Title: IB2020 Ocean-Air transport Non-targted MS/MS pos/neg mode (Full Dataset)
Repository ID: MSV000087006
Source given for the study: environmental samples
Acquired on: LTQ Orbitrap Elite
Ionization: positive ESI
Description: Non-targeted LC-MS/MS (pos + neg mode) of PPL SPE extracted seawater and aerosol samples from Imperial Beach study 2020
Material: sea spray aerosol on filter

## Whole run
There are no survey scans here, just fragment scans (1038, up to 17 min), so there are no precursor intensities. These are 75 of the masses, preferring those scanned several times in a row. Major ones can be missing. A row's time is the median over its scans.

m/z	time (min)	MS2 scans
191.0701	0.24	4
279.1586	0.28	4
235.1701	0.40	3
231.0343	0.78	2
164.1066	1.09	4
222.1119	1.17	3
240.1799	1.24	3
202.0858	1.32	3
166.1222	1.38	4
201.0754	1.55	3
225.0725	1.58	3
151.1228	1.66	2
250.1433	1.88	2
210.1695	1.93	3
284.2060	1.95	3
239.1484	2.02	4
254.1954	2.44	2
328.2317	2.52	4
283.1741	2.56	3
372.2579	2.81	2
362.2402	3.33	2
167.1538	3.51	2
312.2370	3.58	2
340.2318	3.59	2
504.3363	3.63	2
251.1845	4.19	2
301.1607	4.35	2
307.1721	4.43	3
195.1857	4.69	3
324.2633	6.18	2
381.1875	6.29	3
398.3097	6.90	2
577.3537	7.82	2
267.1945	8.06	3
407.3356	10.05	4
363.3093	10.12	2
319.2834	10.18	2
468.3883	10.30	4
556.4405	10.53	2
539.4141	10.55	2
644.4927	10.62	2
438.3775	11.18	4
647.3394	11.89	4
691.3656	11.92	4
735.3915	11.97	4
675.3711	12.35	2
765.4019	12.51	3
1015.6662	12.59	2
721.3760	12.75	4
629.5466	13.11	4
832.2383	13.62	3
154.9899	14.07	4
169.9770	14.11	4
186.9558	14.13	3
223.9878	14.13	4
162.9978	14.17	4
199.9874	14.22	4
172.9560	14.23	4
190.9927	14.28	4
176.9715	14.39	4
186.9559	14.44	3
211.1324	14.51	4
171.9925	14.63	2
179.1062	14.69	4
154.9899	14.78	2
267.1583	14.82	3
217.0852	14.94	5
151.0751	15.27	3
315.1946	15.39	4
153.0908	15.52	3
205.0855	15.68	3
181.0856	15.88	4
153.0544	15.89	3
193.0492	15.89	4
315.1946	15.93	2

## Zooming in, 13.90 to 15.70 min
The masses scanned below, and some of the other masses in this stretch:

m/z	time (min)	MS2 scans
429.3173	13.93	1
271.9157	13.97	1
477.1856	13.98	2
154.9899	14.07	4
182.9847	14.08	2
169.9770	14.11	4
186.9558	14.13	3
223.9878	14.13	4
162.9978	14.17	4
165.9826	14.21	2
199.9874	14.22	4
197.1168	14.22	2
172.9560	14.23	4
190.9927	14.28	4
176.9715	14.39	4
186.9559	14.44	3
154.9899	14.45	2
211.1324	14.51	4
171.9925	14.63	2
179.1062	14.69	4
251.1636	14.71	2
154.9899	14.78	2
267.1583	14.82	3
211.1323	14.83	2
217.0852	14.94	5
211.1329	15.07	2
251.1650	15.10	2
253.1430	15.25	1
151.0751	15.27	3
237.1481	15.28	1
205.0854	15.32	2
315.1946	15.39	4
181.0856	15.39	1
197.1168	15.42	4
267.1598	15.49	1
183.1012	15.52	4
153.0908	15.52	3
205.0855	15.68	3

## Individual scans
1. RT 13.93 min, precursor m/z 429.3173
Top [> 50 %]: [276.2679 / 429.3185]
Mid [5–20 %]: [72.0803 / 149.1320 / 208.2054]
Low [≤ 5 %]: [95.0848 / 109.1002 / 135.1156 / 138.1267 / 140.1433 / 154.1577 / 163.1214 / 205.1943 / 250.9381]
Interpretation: Small ions: 149.1320 C11H17+, 140.1433 C9H18N+, 138.1267 C9H16N+, 72.0803 C4H10N+.

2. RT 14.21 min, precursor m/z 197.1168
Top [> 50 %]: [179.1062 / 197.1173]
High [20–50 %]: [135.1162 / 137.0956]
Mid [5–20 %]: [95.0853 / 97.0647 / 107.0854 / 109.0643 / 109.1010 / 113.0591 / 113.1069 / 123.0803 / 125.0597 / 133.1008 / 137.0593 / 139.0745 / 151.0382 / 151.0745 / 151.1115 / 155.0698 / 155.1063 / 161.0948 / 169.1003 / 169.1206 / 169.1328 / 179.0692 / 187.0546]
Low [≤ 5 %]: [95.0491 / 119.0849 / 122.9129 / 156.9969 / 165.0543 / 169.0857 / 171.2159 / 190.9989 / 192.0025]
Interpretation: Likely Loliolide, CC1(C)CC(O)CC2(C)OC(=O)C=C12 or a close isomer (C11H16O3, [M+H]+). Confidence 0.80.
Annotated peaks: 197.1173: precursor; 179.1062: C11H15O2+ loss of H2O; 169.0857: C9H13O3+ loss of C2H4; 161.0948: C11H13O+ loss of 2 H2O; 155.1063: C9H15O2+ loss of C2H2O; 155.0698: C8H11O3+ loss of C3H6; 151.1115: C10H15O+ loss of CH2O2; 151.0745: C9H11O2+ loss of C2H6O; 139.0745: C8H11O2+ loss of C3H6O; 137.0956: C9H13O+ loss of C2H4O2; 137.0593: C8H9O2+ loss of C3H8O; 135.1162: C10H15+ loss of CH2O3; 133.1008: C10H13+ loss of CH2O2 + H2O; 125.0597: C7H9O2+ loss of C4H8O; 123.0803: C8H11O+ loss of C3H6O2; 119.0849: C9H11+ loss of C2H6O3; 113.0591: C6H9O2+ loss of C5H8O; 109.1010: C8H13+ loss of C3H4O3; 109.0643: C7H9O+ loss of C4H8O2; 107.0854: C8H11+ loss of C3H6O3; 97.0647: C6H9O+; 95.0853: C7H11+; 95.0491: C6H7O+
Structure candidates for C11H16O3 [M+H]+, most likely first: 42% Loliolide, CC1(C)CC(O)CC2(C)OC(=O)C=C12; 58% something else

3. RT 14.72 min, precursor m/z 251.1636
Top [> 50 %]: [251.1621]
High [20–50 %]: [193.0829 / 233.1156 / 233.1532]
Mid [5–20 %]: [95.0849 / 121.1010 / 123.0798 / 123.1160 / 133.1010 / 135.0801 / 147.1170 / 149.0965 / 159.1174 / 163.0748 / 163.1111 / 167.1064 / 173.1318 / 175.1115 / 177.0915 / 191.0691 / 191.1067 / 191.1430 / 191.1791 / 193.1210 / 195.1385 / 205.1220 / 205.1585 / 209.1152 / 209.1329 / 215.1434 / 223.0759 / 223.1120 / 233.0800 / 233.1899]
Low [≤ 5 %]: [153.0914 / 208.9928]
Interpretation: The ion is C15H23O3+. Confidence 0.99.
Annotated peaks: 251.1621: precursor; 233.1532: C15H21O2+ loss of H2O; 205.1585: C14H21O+ loss of CH2O2; 205.1220: C13H17O2+ loss of C2H6O; 193.1210: C12H17O2+ loss of C3H6O; 191.1430: C13H19O+ loss of C2H4O2; 191.1067: C12H15O2+ loss of C3H8O; 175.1115: C12H15O+ loss of C3H8O2; 173.1318: C13H17+ loss of C2H6O3; 167.1064: C10H15O2+ loss of C5H8O; 163.1111: C11H15O+ loss of C4H8O2; 163.0748: C10H11O2+ loss of C5H12O; 149.0965: C10H13O+; 147.1170: C11H15+; 135.0801: C9H11O+; 133.1010: C10H13+; 123.1160: C9H15+; 123.0798: C8H11O+; 121.1010: C9H13+; 95.0849: C7H11+

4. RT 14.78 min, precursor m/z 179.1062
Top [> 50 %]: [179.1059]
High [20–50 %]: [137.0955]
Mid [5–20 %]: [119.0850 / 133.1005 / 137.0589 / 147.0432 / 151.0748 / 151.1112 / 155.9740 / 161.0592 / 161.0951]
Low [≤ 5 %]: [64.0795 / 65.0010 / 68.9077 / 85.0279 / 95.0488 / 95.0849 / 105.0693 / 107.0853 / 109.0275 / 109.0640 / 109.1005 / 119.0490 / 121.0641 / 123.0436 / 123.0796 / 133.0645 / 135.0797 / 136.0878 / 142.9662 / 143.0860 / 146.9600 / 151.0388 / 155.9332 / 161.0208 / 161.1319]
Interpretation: The ion is C11H15O2+. Confidence 1.00.
Annotated peaks: 179.1059: precursor; 161.0951: C11H13O+ loss of H2O; 151.1112: C10H15O+ loss of CO; 151.0748: C9H11O2+ loss of C2H4; 143.0860: C11H11+ loss of 2 H2O; 137.0955: C9H13O+ loss of C2H2O; 137.0589: C8H9O2+ loss of C3H6; 135.0797: C9H11O+ loss of C2H4O; 133.1005: C10H13+ loss of CH2O2; 133.0645: C9H9O+ loss of C2H6O; 123.0796: C8H11O+ loss of C3H4O; 123.0436: C7H7O2+ loss of C4H8; 121.0641: C8H9O+ loss of C3H6O; 119.0850: C9H11+ loss of C2H4O2; 119.0490: C8H7O+ loss of C3H8O; 109.1005: C8H13+ loss of C3H2O2; 109.0640: C7H9O+ loss of C4H6O; 109.0275: C6H5O2+ loss of C5H10; 107.0853: C8H11+ loss of C3H4O2; 105.0693: C8H9+ loss of C3H6O2; 95.0849: C7H11+ loss of C4H4O2; 95.0488: C6H7O+ loss of C5H8O; 85.0279: C4H5O2+ loss of C7H10; 65.0010: C4HO+

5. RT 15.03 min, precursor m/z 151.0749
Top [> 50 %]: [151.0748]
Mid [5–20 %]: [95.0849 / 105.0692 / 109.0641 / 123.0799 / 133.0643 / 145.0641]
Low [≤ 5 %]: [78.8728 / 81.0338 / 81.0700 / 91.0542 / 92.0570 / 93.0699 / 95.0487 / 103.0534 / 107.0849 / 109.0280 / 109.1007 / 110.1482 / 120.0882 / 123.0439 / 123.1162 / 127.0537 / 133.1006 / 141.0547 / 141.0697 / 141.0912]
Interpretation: The ion is C9H11O2+. Confidence 1.00.
Annotated peaks: 151.0748: precursor; 133.0643: C9H9O+ loss of H2O; 123.0799: C8H11O+ loss of CO; 123.0439: C7H7O2+ loss of C2H4; 109.0641: C7H9O+ loss of C2H2O; 109.0280: C6H5O2+ loss of C3H6; 107.0849: C8H11+ loss of CO2; 105.0692: C8H9+ loss of CH2O2; 103.0534: C8H7+ loss of CH4O2; 95.0849: C7H11+ loss of C2O2; 95.0487: C6H7O+ loss of C3H4O; 93.0699: C7H9+ loss of C2H2O2; 91.0542: C7H7+ loss of C2H4O2; 81.0700: C6H9+ loss of C3H2O2; 81.0338: C5H5O+ loss of C4H6O

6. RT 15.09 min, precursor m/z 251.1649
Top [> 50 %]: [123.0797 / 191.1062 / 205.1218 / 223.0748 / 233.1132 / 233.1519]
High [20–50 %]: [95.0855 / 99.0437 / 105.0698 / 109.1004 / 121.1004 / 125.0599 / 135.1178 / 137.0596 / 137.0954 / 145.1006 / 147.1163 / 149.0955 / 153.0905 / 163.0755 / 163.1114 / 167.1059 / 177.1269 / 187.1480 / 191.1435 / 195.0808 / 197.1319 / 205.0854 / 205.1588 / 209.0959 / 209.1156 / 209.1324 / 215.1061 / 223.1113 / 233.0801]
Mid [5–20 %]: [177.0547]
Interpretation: Neutral losses: CH2O2 to 205.1588, C2H6O to 205.1218, C2H4O2 to 191.1435, CH2O2 + H2O to 187.1480. Small ions: 163.1114 C11H15O+, 153.0905 C9H13O2+, 149.0955 C10H13O+, 147.1163 C11H15+, 145.1006 C11H13+, 137.0954 C9H13O+, 137.0596 C8H9O2+, 123.0797 C8H11O+, 121.1004 C9H13+, 109.1004 C8H13+, 105.0698 C8H9+, 99.0437 C5H7O2+, 95.0855 C7H11+.

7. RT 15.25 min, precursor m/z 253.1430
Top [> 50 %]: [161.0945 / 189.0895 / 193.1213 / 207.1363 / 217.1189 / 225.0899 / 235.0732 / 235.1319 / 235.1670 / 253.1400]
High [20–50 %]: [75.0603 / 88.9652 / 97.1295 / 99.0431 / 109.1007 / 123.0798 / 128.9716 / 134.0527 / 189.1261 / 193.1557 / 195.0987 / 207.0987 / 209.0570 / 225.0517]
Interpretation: Ion formula probably C14H21O4+.

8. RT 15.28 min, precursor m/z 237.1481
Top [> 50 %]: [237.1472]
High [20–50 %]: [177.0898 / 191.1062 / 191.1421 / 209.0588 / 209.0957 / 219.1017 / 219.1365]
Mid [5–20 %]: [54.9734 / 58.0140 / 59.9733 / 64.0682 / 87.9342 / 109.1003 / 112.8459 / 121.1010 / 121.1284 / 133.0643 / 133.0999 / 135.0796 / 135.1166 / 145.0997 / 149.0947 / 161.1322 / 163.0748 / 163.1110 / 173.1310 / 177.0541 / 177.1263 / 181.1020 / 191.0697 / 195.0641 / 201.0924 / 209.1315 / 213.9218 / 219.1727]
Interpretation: The ion is C14H21O3+. Confidence 0.98.
Annotated peaks: 237.1472: precursor; 219.1365: C14H19O2+ loss of H2O; 191.1421: C13H19O+ loss of CH2O2; 191.1062: C12H15O2+ loss of C2H6O; 177.1263: C12H17O+ loss of C2H4O2; 177.0898: C11H13O2+ loss of C3H8O; 173.1310: C13H17+ loss of CH2O2 + H2O; 163.1110: C11H15O+ loss of C3H6O2; 163.0748: C10H11O2+ loss of C4H10O; 161.1322: C12H17+ loss of C2H4O3; 149.0947: C10H13O+ loss of C4H8O2; 145.0997: C11H13+ loss of C3H8O3; 135.1166: C10H15+; 135.0796: C9H11O+; 133.0999: C10H13+; 133.0643: C9H9O+; 121.1010: C9H13+; 109.1003: C8H13+
Structure candidates for C14H20O3 [M+H]+, most likely first: 15% CC1CCC2C(C)C(=O)OC23CC(=O)CCC13; 3% C=C(C)C1CCC2=CC(=O)C(O)C(C)C2(O)C1; 82% something else

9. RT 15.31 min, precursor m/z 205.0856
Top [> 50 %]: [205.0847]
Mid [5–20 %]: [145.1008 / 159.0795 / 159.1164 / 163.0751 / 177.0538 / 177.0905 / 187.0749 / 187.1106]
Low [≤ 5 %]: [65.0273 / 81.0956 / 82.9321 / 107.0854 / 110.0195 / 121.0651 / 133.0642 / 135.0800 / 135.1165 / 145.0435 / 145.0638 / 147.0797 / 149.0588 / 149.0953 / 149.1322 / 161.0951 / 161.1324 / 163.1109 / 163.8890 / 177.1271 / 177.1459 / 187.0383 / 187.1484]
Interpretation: The ion is C12H13O3+. Confidence 0.98.
Annotated peaks: 205.0847: precursor; 187.0749: C12H11O2+ loss of H2O; 177.0905: C11H13O2+ loss of CO; 177.0538: C10H9O3+ loss of C2H4; 163.0751: C10H11O2+ loss of C2H2O; 161.0951: C11H13O+ loss of CO2; 159.0795: C11H11O+ loss of CH2O2; 149.0953: C10H13O+ loss of C2O2; 149.0588: C9H9O2+ loss of C3H4O; 147.0797: C10H11O+ loss of C2H2O2; 145.0638: C10H9O+ loss of C2H4O2; 135.0800: C9H11O+ loss of C3H2O2; 133.0642: C9H9O+ loss of C3H4O2; 121.0651: C8H9O+ loss of C4H4O2; 107.0854: C8H11+ loss of C4H2O3

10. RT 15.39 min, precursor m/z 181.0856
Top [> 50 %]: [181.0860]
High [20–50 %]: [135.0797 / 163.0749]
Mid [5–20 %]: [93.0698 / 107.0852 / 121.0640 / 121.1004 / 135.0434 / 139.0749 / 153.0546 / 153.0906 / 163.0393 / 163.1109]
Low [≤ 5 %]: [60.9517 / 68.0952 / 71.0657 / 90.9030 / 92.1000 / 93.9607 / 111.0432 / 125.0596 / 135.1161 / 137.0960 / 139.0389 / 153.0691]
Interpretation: C10H13O3+; most likely C10H12O3 as [M+H]+. No structure assigned. Confidence 0.84.
Annotated peaks: 181.0860: precursor; 163.0749: C10H11O2+ loss of H2O; 153.0906: C9H13O2+ loss of CO; 153.0546: C8H9O3+ loss of C2H4; 139.0749: C8H11O2+ loss of C2H2O; 139.0389: C7H7O3+ loss of C3H6; 137.0960: C9H13O+ loss of CO2; 135.0797: C9H11O+ loss of CH2O2; 135.0434: C8H7O2+ loss of C2H6O; 125.0596: C7H9O2+ loss of C3H4O; 121.0640: C8H9O+ loss of C2H4O2; 111.0432: C6H7O2+ loss of C4H6O; 107.0852: C8H11+ loss of C2H2O3; 93.0698: C7H9+ loss of C3H4O3

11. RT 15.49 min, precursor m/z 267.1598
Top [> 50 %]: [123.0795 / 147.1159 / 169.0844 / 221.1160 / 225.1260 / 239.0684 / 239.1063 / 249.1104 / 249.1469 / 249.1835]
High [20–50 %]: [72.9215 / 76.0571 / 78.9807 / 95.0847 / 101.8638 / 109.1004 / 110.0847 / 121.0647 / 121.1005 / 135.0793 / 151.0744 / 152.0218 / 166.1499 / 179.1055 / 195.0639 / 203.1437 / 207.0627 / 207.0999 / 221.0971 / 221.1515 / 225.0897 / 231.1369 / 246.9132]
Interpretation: Neutral losses: CH2O2 + H2O to 203.1437. Small ions: 147.1159 C11H15+, 123.0795 C8H11O+, 121.1005 C9H13+, 121.0647 C8H9O+, 109.1004 C8H13+, 95.0847 C7H11+.

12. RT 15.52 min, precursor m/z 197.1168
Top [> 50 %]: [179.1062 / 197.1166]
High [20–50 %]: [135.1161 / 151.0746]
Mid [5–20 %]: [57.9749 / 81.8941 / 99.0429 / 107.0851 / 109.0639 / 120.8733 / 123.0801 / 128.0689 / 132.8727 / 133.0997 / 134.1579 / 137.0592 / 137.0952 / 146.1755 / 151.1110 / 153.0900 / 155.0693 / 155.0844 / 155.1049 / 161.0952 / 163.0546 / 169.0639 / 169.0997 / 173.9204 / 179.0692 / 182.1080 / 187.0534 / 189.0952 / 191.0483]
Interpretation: The ion is C11H17O3+. Confidence 1.00.
Annotated peaks: 197.1166: precursor; 179.1062: C11H15O2+ loss of H2O; 161.0952: C11H13O+ loss of 2 H2O; 155.0693: C8H11O3+ loss of C3H6; 153.0900: C9H13O2+ loss of C2H4O; 151.1110: C10H15O+ loss of CH2O2; 151.0746: C9H11O2+ loss of C2H6O; 137.0952: C9H13O+ loss of C2H4O2; 137.0592: C8H9O2+ loss of C3H8O; 135.1161: C10H15+ loss of CH2O3; 133.0997: C10H13+ loss of CH2O2 + H2O; 123.0801: C8H11O+ loss of C3H6O2; 109.0639: C7H9O+ loss of C4H8O2; 107.0851: C8H11+ loss of C3H6O3; 99.0429: C5H7O2+ loss of C6H10O

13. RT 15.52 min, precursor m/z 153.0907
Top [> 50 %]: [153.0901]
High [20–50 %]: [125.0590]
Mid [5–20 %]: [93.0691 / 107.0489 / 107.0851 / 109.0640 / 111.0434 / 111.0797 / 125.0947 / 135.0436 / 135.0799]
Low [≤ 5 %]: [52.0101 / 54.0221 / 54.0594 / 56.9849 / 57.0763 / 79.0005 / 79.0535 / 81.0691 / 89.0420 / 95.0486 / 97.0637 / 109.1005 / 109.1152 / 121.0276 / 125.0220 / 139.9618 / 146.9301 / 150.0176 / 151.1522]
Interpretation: The ion is C9H13O2+. Confidence 1.00.
Annotated peaks: 153.0901: precursor; 135.0799: C9H11O+ loss of H2O; 125.0947: C8H13O+ loss of CO; 125.0590: C7H9O2+ loss of C2H4; 111.0797: C7H11O+ loss of C2H2O; 111.0434: C6H7O2+ loss of C3H6; 109.1005: C8H13+ loss of CO2; 109.0640: C7H9O+ loss of C2H4O; 107.0851: C8H11+ loss of CH2O2; 107.0489: C7H7O+ loss of C2H6O; 97.0637: C6H9O+ loss of C3H4O; 95.0486: C6H7O+ loss of C3H6O; 93.0691: C7H9+ loss of C2H4O2; 81.0691: C6H9+ loss of C3H4O2; 79.0535: C6H7+ loss of C3H6O2

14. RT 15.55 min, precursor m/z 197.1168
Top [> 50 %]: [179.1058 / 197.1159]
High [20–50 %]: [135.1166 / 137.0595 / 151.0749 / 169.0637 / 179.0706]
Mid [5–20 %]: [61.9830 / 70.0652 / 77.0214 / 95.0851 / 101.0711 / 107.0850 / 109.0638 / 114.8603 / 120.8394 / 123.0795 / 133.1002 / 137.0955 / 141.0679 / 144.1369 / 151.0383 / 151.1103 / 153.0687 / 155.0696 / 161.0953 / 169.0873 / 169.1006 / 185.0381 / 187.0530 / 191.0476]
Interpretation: Neutral losses: H2O to 179.1058, C3H6 to 155.0696, C2H6O to 151.0749, C2H4O2 to 137.0955. Small ions: 155.0696 C8H11O3+, 151.0749 C9H11O2+, 137.0955 C9H13O+, 137.0595 C8H9O2+, 135.1166 C10H15+, 133.1002 C10H13+, 123.0795 C8H11O+, 107.0850 C8H11+, 95.0851 C7H11+.

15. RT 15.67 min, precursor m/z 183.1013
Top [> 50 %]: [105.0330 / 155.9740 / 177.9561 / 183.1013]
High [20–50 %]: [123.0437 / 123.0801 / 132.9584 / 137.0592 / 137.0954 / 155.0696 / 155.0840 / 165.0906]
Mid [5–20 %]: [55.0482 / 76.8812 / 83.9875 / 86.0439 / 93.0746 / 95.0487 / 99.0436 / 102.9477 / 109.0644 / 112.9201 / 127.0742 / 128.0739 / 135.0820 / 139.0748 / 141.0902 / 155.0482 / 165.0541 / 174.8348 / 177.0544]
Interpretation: C10H15O3+; most likely C10H14O3 as [M+H]+. No structure assigned. Confidence 0.79.
Annotated peaks: 183.1013: precursor; 165.0906: C10H13O2+ loss of H2O; 155.0696: C8H11O3+ loss of C2H4; 141.0902: C8H13O2+ loss of C2H2O; 139.0748: C8H11O2+ loss of C2H4O; 137.0954: C9H13O+ loss of CH2O2; 137.0592: C8H9O2+ loss of C2H6O; 127.0742: C7H11O2+ loss of C3H4O; 123.0801: C8H11O+ loss of C2H4O2; 123.0437: C7H7O2+ loss of C3H8O; 109.0644: C7H9O+ loss of C3H6O2; 105.0330: C7H5O+; 99.0436: C5H7O2+ loss of C5H8O; 95.0487: C6H7O+ loss of C4H8O2

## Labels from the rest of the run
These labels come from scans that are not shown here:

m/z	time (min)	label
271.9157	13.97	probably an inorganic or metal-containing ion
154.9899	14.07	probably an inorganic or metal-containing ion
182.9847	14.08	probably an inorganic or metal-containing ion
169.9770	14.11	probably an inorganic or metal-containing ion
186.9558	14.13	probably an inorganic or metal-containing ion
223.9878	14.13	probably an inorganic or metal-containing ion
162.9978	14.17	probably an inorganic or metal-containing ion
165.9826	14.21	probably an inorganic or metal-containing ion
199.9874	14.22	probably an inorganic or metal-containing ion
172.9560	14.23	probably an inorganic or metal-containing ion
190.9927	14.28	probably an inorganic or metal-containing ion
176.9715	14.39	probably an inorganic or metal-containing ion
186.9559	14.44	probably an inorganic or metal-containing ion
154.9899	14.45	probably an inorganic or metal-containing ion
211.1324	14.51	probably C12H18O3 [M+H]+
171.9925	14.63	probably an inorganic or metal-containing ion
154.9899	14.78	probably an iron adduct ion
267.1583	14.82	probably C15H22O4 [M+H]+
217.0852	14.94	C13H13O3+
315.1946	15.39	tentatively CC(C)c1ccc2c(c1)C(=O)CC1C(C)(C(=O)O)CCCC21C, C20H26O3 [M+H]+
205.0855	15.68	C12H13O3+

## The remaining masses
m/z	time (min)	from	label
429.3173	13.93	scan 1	unknown
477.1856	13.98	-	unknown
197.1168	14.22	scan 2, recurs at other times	likely Loliolide or an isomer, C11H16O3 [M+H]+ (perhaps background, or a peak's tail)
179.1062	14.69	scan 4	C11H15O2+
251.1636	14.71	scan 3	C15H23O3+
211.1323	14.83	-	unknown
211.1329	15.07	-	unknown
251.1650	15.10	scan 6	unknown
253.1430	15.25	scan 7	tentatively C14H21O4+
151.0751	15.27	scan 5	C9H11O2+
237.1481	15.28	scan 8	C14H21O3+
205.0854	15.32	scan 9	C12H13O3+
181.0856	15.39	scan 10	probably C10H12O3 [M+H]+
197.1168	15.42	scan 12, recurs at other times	C11H17O3+ (perhaps background, or a peak's tail)
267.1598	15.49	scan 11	unknown
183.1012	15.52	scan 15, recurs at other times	probably C10H14O3 [M+H]+ (perhaps background, or a peak's tail)
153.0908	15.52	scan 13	C9H13O2+